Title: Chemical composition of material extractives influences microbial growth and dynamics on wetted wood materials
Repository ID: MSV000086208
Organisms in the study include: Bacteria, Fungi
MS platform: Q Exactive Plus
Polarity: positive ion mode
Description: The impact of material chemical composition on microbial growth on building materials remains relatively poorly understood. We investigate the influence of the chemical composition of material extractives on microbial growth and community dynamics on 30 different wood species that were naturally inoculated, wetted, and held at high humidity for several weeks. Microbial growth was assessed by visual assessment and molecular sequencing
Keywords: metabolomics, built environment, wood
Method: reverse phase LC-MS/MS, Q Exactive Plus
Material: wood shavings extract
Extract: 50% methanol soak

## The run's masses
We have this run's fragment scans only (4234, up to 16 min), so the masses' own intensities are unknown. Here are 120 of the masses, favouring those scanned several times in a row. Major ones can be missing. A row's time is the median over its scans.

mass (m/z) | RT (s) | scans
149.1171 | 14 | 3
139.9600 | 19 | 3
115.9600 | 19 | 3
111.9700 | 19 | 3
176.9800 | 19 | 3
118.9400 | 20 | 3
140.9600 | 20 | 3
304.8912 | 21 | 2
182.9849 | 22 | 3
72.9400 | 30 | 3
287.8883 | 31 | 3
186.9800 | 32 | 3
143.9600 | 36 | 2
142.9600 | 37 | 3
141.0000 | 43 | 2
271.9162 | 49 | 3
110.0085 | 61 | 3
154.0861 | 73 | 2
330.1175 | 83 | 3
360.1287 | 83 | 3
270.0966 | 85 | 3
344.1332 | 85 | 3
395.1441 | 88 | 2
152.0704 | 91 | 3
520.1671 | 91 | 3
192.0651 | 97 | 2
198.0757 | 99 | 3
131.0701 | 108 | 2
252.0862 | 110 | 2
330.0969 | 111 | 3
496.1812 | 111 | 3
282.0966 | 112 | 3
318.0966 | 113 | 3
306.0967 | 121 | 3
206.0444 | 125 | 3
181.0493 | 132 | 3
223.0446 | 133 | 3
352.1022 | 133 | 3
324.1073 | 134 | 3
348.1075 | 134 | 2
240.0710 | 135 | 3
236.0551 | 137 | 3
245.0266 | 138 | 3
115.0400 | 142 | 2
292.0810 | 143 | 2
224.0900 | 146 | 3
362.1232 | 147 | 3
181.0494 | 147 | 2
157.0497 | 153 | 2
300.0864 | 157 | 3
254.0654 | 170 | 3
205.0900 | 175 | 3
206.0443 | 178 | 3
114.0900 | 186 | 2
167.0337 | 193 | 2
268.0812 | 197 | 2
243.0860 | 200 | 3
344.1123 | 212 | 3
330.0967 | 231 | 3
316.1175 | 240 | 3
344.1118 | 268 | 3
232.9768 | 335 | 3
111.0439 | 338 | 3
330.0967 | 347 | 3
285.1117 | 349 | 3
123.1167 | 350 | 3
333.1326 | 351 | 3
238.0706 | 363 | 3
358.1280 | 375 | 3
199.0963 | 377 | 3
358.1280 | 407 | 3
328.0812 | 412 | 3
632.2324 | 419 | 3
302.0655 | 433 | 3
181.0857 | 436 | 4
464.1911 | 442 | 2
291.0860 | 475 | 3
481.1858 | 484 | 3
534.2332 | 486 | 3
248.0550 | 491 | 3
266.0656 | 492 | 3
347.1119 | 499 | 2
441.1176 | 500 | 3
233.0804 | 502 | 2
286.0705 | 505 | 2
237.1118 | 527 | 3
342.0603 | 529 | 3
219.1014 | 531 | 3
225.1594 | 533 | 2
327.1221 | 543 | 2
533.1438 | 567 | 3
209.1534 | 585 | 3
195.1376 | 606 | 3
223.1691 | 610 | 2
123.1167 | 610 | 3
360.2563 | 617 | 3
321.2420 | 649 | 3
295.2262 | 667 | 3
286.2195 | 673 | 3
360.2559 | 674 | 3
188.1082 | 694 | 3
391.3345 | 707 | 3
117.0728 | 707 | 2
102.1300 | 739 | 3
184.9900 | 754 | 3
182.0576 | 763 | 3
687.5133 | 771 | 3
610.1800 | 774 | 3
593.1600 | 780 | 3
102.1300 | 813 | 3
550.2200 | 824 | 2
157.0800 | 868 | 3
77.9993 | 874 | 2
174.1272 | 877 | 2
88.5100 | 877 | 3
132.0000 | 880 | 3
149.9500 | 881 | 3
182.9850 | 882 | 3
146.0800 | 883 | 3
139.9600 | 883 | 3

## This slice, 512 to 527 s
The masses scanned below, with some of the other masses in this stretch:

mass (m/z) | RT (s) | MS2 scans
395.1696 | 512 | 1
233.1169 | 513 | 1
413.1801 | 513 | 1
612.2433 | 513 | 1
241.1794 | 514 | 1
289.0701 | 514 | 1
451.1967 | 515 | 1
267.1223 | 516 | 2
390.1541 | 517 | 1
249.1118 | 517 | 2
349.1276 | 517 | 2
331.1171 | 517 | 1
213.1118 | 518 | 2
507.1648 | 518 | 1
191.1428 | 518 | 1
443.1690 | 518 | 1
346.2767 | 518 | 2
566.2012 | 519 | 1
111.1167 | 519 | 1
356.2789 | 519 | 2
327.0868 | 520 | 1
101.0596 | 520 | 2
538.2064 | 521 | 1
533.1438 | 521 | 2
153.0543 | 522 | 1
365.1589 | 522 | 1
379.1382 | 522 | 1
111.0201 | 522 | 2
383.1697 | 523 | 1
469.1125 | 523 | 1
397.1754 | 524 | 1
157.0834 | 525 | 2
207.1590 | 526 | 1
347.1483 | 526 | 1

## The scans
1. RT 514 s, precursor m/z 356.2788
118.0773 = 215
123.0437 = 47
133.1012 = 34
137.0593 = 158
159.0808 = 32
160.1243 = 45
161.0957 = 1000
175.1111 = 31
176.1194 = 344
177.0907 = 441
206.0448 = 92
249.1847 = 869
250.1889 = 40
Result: Tentatively 1,4-bis(2-tert-butylperoxypropan-2-yl)benzene, CC(C)(C)OOC(C)(C)c1ccc(C(C)(C)OOC(C)(C)C)cc1 (C20H34O4, [M+NH4]+). Confidence 0.56.
Chance of each structure for C20H34O4 [M+NH4]+: 1,4-bis(2-tert-butylperoxypropan-2-yl)benzene, CC(C)(C)OOC(C)(C)c1ccc(C(C)(C)OOC(C)(C)C)cc1, p=0.56 | something else, p=0.44
Peaks: m/z 118.0773 C9H10+• | m/z 123.0437 C7H7O2+ | m/z 137.0593 C8H9O2+ | m/z 161.0957 C11H13O+ | m/z 176.1194 C12H16O+• | m/z 177.0907 C11H13O2+

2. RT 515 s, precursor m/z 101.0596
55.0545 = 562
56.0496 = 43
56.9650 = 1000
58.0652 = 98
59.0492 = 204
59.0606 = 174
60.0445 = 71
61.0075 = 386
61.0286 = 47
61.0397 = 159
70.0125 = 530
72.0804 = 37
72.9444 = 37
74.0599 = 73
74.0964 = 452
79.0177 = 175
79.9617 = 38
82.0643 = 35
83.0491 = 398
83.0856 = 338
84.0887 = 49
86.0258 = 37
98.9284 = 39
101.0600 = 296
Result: C5H9O2+; most likely C5H8O2 as [M+H]+. No structure assigned. Some main peaks are unassigned, so the spectrum may be mixed.

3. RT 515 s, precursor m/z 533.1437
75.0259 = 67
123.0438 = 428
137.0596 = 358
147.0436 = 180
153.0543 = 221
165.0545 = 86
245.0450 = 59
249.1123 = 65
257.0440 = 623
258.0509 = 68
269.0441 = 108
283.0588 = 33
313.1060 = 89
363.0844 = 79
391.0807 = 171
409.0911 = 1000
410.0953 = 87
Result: Best ion formula, uncertain: C29H25O10+. Confidence 0.51.
Peaks: m/z 123.0438 C7H7O2+ | m/z 137.0596 C8H9O2+ | m/z 147.0436 C9H7O2+ | m/z 153.0543 C8H9O3+ | m/z 165.0545 C9H9O3+ | m/z 245.0450 C13H9O5+ | m/z 249.1123 C14H17O4+ | m/z 257.0440 C14H9O5+ | m/z 269.0441 C15H9O5+ | m/z 313.1060 C18H17O5+ | m/z 363.0844 C21H15O6+ (C8H10O4 lost) | m/z 391.0807 C22H15O7+ (C7H10O3 lost) | m/z 409.0911 C22H17O8+ (C7H8O2 lost)

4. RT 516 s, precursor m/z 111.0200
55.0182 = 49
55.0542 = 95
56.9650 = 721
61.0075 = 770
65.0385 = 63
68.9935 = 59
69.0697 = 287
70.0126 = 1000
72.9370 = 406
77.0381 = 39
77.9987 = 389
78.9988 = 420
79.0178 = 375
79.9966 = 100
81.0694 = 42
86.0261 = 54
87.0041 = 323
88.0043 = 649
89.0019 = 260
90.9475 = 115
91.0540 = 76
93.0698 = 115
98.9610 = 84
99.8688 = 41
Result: No annotation.

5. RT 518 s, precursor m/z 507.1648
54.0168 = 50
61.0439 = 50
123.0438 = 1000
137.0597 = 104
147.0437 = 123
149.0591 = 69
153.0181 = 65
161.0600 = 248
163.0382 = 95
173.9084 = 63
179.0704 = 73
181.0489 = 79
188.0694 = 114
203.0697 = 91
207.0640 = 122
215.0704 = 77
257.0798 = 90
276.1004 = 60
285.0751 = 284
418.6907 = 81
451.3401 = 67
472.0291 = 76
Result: Ranked ion formulas (unconfirmed): C28H27O9+ 0.48.

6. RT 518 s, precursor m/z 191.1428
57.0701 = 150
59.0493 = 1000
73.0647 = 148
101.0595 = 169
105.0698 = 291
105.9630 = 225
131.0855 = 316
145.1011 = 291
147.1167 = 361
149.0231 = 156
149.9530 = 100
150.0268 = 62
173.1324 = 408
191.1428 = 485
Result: Ion formula C13H19O+; adduct and structure open. Confidence 0.99.
Peaks: m/z 57.0701 C4H9+ (C9H10O lost) | m/z 59.0493 C3H7O+ (C10H12 lost) | m/z 73.0647 C4H9O+ (C9H10 lost) | m/z 105.0698 C8H9+ (C5H10O lost) | m/z 131.0855 C10H11+ (C3H8O lost) | m/z 145.1011 C11H13+ (C2H6O lost) | m/z 147.1167 C11H15+ (C2H4O lost) | m/z 173.1324 C13H17+ (H2O lost) | m/z 191.1428 C13H19O+ precursor

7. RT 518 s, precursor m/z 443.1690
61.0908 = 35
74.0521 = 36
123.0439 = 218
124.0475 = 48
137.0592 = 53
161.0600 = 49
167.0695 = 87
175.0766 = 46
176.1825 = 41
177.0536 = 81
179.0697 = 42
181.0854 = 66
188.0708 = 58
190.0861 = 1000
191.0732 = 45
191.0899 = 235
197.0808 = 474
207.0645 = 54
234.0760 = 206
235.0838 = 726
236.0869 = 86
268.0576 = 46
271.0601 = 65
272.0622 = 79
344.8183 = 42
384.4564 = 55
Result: Best ion formula, uncertain: C22H28NaO8+. A better scan would help confirm this. Some main peaks are unassigned, so the spectrum may be mixed.

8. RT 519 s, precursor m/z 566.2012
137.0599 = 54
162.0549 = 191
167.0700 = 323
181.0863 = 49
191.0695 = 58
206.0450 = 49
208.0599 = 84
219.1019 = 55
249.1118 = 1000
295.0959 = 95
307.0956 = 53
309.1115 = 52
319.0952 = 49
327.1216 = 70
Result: Ranked ion formulas (unconfirmed): C30H32NO10+ 0.45.

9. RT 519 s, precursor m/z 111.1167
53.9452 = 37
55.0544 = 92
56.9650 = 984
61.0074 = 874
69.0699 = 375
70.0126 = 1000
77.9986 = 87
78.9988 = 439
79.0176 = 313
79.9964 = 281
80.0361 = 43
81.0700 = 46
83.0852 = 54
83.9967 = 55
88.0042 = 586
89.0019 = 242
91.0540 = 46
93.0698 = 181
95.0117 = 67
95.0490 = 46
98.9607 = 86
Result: Best ion formula, uncertain: C8H15+. Possibly formed in the source. Some main peaks are unassigned, so the spectrum may be mixed.

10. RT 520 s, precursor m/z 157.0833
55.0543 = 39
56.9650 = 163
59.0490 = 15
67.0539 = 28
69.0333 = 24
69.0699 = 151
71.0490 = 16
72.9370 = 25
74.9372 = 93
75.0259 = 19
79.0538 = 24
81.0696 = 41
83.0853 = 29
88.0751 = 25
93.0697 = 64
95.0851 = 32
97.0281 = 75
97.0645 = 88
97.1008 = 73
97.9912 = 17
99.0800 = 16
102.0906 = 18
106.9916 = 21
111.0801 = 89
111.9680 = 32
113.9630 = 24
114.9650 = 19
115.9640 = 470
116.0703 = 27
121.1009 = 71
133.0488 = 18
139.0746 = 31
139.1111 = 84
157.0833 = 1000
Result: Best ion formula, uncertain: C6H14NaO3+. A better scan would help confirm this.

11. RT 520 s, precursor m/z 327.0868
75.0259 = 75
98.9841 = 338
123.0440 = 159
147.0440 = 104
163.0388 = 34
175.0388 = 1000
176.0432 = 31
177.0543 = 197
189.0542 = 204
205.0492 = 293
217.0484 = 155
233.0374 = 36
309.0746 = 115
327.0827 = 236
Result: Ion formula C18H15O6+; adduct and structure open. Confidence 1.00.
Peaks: m/z 123.0440 C7H7O2+ | m/z 147.0440 C9H7O2+ (C9H8O4 lost) | m/z 175.0388 C10H7O3+ (C8H8O3 lost) | m/z 177.0543 C10H9O3+ (C8H6O3 lost) | m/z 189.0542 C11H9O3+ (C7H6O3 lost) | m/z 205.0492 C11H9O4+ (C7H6O2 lost) | m/z 217.0484 C12H9O4+ (C6H6O2 lost) | m/z 309.0746 C18H13O5+ (H2O lost) | m/z 327.0827 C18H15O6+ precursor

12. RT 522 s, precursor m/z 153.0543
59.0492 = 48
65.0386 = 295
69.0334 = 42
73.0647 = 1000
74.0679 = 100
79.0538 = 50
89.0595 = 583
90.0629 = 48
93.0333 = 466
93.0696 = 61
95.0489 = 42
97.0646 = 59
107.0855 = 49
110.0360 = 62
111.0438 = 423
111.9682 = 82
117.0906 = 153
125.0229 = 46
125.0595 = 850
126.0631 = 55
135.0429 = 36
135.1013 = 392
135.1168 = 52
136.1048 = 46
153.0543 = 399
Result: Ion formula C8H9O3+; adduct and structure open.

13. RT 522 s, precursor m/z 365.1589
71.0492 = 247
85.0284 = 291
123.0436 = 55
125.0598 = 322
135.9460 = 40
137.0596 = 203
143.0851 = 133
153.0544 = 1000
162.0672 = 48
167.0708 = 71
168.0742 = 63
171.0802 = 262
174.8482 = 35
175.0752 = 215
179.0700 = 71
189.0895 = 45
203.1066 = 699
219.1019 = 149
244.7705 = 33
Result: Best ion formula, uncertain: C19H25O7+. Confidence 0.67.
Peaks: m/z 71.0492 C4H7O+ | m/z 85.0284 C4H5O2+ | m/z 123.0436 C7H7O2+ | m/z 125.0598 C7H9O2+ | m/z 137.0596 C8H9O2+ | m/z 143.0851 C11H11+ | m/z 153.0544 C8H9O3+ | m/z 167.0708 C9H11O3+ (C10H14O4 lost) | m/z 171.0802 C12H11O+ (C7H14O6 lost) | m/z 175.0752 C11H11O2+ (C8H14O5 lost) | m/z 179.0700 C10H11O3+ (C9H14O4 lost) | m/z 203.1066 C13H15O2+ (C6H10O5 lost) | m/z 219.1019 C13H15O3+ (C6H10O4 lost)

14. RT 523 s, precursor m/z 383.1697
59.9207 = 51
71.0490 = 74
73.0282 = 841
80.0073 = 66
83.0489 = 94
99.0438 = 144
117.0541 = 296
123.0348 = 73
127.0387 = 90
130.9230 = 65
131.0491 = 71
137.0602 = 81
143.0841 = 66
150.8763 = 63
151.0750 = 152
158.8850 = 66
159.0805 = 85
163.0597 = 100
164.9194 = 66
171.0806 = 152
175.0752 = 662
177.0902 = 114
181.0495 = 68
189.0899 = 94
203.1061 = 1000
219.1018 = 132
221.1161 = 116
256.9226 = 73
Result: C19H27O8+; most likely C19H26O8 as [M+H]+. No structure assigned. Confidence 0.82.
Peaks: m/z 71.0490 C4H7O+ | m/z 73.0282 C3H5O2+ | m/z 83.0489 C5H7O+ | m/z 99.0438 C5H7O2+ | m/z 117.0541 C5H9O3+ | m/z 127.0387 C6H7O3+ | m/z 131.0491 C9H7O+ | m/z 137.0602 C8H9O2+ | m/z 151.0750 C9H11O2+ | m/z 159.0805 C11H11O+ | m/z 163.0597 C6H11O5+ | m/z 171.0806 C12H11O+ | m/z 175.0752 C11H11O2+ | m/z 177.0902 C11H13O2+ | m/z 181.0495 C9H9O4+ | m/z 189.0899 C12H13O2+ (C7H14O6 lost) | m/z 203.1061 C13H15O2+ (C6H12O6 lost) | m/z 219.1018 C13H15O3+ (C6H12O5 lost) | m/z 221.1161 C13H17O3+ (C6H10O5 lost)

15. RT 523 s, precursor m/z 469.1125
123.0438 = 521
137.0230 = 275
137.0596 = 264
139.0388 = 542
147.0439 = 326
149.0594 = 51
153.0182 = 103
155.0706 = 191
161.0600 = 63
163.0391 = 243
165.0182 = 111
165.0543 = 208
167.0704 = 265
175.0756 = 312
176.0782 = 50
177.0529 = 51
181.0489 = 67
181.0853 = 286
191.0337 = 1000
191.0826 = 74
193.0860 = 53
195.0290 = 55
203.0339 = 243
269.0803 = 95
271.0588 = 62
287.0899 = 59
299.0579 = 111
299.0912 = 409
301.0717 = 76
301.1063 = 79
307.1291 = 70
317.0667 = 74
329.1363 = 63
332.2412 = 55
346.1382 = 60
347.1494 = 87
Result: [M+H]+ of C24H20O10; a weak lead is O=C1CC(c2ccc(O)c(O)c2)c2c(O)cc3c(c2O1)CC(O)C(c1cc(O)c(O)c(O)c1)O3 or something close to it. Confidence 0.50. Likely class: Flavonoids.
Peaks: m/z 123.0438 C7H7O2+ | m/z 137.0230 C7H5O3+ | m/z 137.0596 C8H9O2+ | m/z 139.0388 C7H7O3+ | m/z 147.0439 C9H7O2+ | m/z 149.0594 C9H9O2+ | m/z 153.0182 C7H5O4+ | m/z 155.0706 C8H11O3+ | m/z 161.0600 C10H9O2+ | m/z 163.0391 C9H7O3+ | m/z 165.0182 C8H5O4+ | m/z 165.0543 C9H9O3+ | m/z 167.0704 C9H11O3+ | m/z 175.0756 C11H11O2+ | m/z 181.0489 C9H9O4+ | m/z 181.0853 C10H13O3+ | m/z 191.0337 C10H7O4+ | m/z 193.0860 C11H13O3+ | m/z 195.0290 C9H7O5+ | m/z 203.0339 C11H7O4+ | m/z 269.0803 C16H13O4+ | m/z 271.0588 C15H11O5+ (C9H10O5 lost) | m/z 287.0899 C16H15O5+ (C8H6O5 lost) | m/z 299.0912 C17H15O5+ (C7H6O5 lost) | m/z 301.0717 C16H13O6+ (C8H8O4 lost) | m/z 301.1063 C17H17O5+ (C7H4O5 lost) | m/z 317.0667 C16H13O7+ (C8H8O3 lost)

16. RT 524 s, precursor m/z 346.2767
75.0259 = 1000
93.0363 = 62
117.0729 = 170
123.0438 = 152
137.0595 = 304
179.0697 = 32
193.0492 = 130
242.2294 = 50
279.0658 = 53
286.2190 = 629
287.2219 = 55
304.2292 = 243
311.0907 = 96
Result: Precursor loses C3H6 to 304.2292. Ranked ion formulas (unconfirmed): C19H40NO2S+ 0.26.

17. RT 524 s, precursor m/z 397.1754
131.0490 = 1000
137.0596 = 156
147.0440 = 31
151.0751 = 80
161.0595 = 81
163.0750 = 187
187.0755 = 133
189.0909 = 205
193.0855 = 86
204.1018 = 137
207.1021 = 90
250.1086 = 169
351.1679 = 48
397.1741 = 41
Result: C22H25N2O5+; most likely C22H24N2O5 as [M+H]+. No structure assigned. Confidence 0.75.
Peaks: m/z 131.0490 C9H7O+ | m/z 137.0596 C8H9O2+ | m/z 151.0751 C9H11O2+ | m/z 161.0595 C10H9O2+ | m/z 163.0750 C10H11O2+ | m/z 187.0755 C12H11O2+ | m/z 189.0909 C12H13O2+ | m/z 193.0855 C11H13O3+ | m/z 204.1018 C12H14NO2+ (C10H11NO3 lost) | m/z 207.1021 C12H15O3+ (C10H10N2O2 lost) | m/z 250.1086 C16H14N2O+• | m/z 351.1679 C21H23N2O3+ (CH2O2 lost) | m/z 397.1741 C22H25N2O5+ precursor

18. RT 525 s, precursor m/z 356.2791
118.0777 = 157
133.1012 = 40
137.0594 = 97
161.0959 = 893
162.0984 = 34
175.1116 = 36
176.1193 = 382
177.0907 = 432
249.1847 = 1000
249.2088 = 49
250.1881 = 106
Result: Best ion formula, uncertain: C20H38NO4+. Confidence 0.78.
Peaks: m/z 118.0777 C9H10+• | m/z 137.0594 C8H9O2+ | m/z 161.0959 C11H13O+ | m/z 176.1193 C12H16O+• | m/z 177.0907 C11H13O2+

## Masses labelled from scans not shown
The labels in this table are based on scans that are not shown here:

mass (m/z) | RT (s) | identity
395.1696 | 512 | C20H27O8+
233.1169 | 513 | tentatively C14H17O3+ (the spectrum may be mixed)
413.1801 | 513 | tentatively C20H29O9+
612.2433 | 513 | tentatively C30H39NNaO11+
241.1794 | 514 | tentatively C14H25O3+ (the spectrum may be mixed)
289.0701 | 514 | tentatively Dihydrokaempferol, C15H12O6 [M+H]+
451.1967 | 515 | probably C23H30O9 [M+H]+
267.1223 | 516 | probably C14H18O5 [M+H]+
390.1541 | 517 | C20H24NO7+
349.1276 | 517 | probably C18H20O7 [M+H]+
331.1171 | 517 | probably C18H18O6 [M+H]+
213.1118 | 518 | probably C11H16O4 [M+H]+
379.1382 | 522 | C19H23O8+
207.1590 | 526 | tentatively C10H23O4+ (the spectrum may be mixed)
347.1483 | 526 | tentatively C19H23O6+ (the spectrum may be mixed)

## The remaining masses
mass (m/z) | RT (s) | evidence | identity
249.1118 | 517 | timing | probably [M+H-H2O]+ of the molecule that gives 267.1223 (C14H18O5)
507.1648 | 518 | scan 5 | unassigned
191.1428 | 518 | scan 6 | C13H19O+
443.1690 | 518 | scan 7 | tentatively C22H28NaO8+ (the spectrum may be mixed)
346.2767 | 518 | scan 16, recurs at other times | unassigned (perhaps background, or a peak's tail)
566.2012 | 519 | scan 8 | unassigned
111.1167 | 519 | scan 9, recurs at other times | tentatively C8H15+ (the spectrum may be mixed) (perhaps background, or a peak's tail)
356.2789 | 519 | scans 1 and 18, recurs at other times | tentatively 1,4-bis(2-tert-butylperoxypropan-2-yl)benzene, C20H34O4 [M+NH4]+, usually a lab contaminant (perhaps background, or a peak's tail)
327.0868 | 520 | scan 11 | C18H15O6+
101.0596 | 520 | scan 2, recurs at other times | probably C5H8O2 [M+H]+ (the spectrum may be mixed) (perhaps background, or a peak's tail)
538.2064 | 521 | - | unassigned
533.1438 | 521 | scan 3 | tentatively C29H25O10+
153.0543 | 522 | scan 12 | probably C8H9O3+
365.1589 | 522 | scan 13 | tentatively C19H25O7+
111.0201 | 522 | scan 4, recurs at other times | unassigned (perhaps background, or a peak's tail)
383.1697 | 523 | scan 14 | probably C19H26O8 [M+H]+
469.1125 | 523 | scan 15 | tentatively O=C1CC(c2ccc(O)c(O)c2)c2c(O)cc3c(c2O1)CC(O)C(c1cc(O)c(O)c(O)c1)O3 or an isomer, C24H20O10 [M+H]+
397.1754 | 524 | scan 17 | probably C22H24N2O5 [M+H]+
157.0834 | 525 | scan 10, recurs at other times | tentatively C6H14NaO3+ (perhaps background, or a peak's tail)

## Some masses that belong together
- At 516 s, 2 masses probably come from one molecule, C14H18O5: 267.1223 [M+H]+ and 249.1118 [M+H-H2O]+.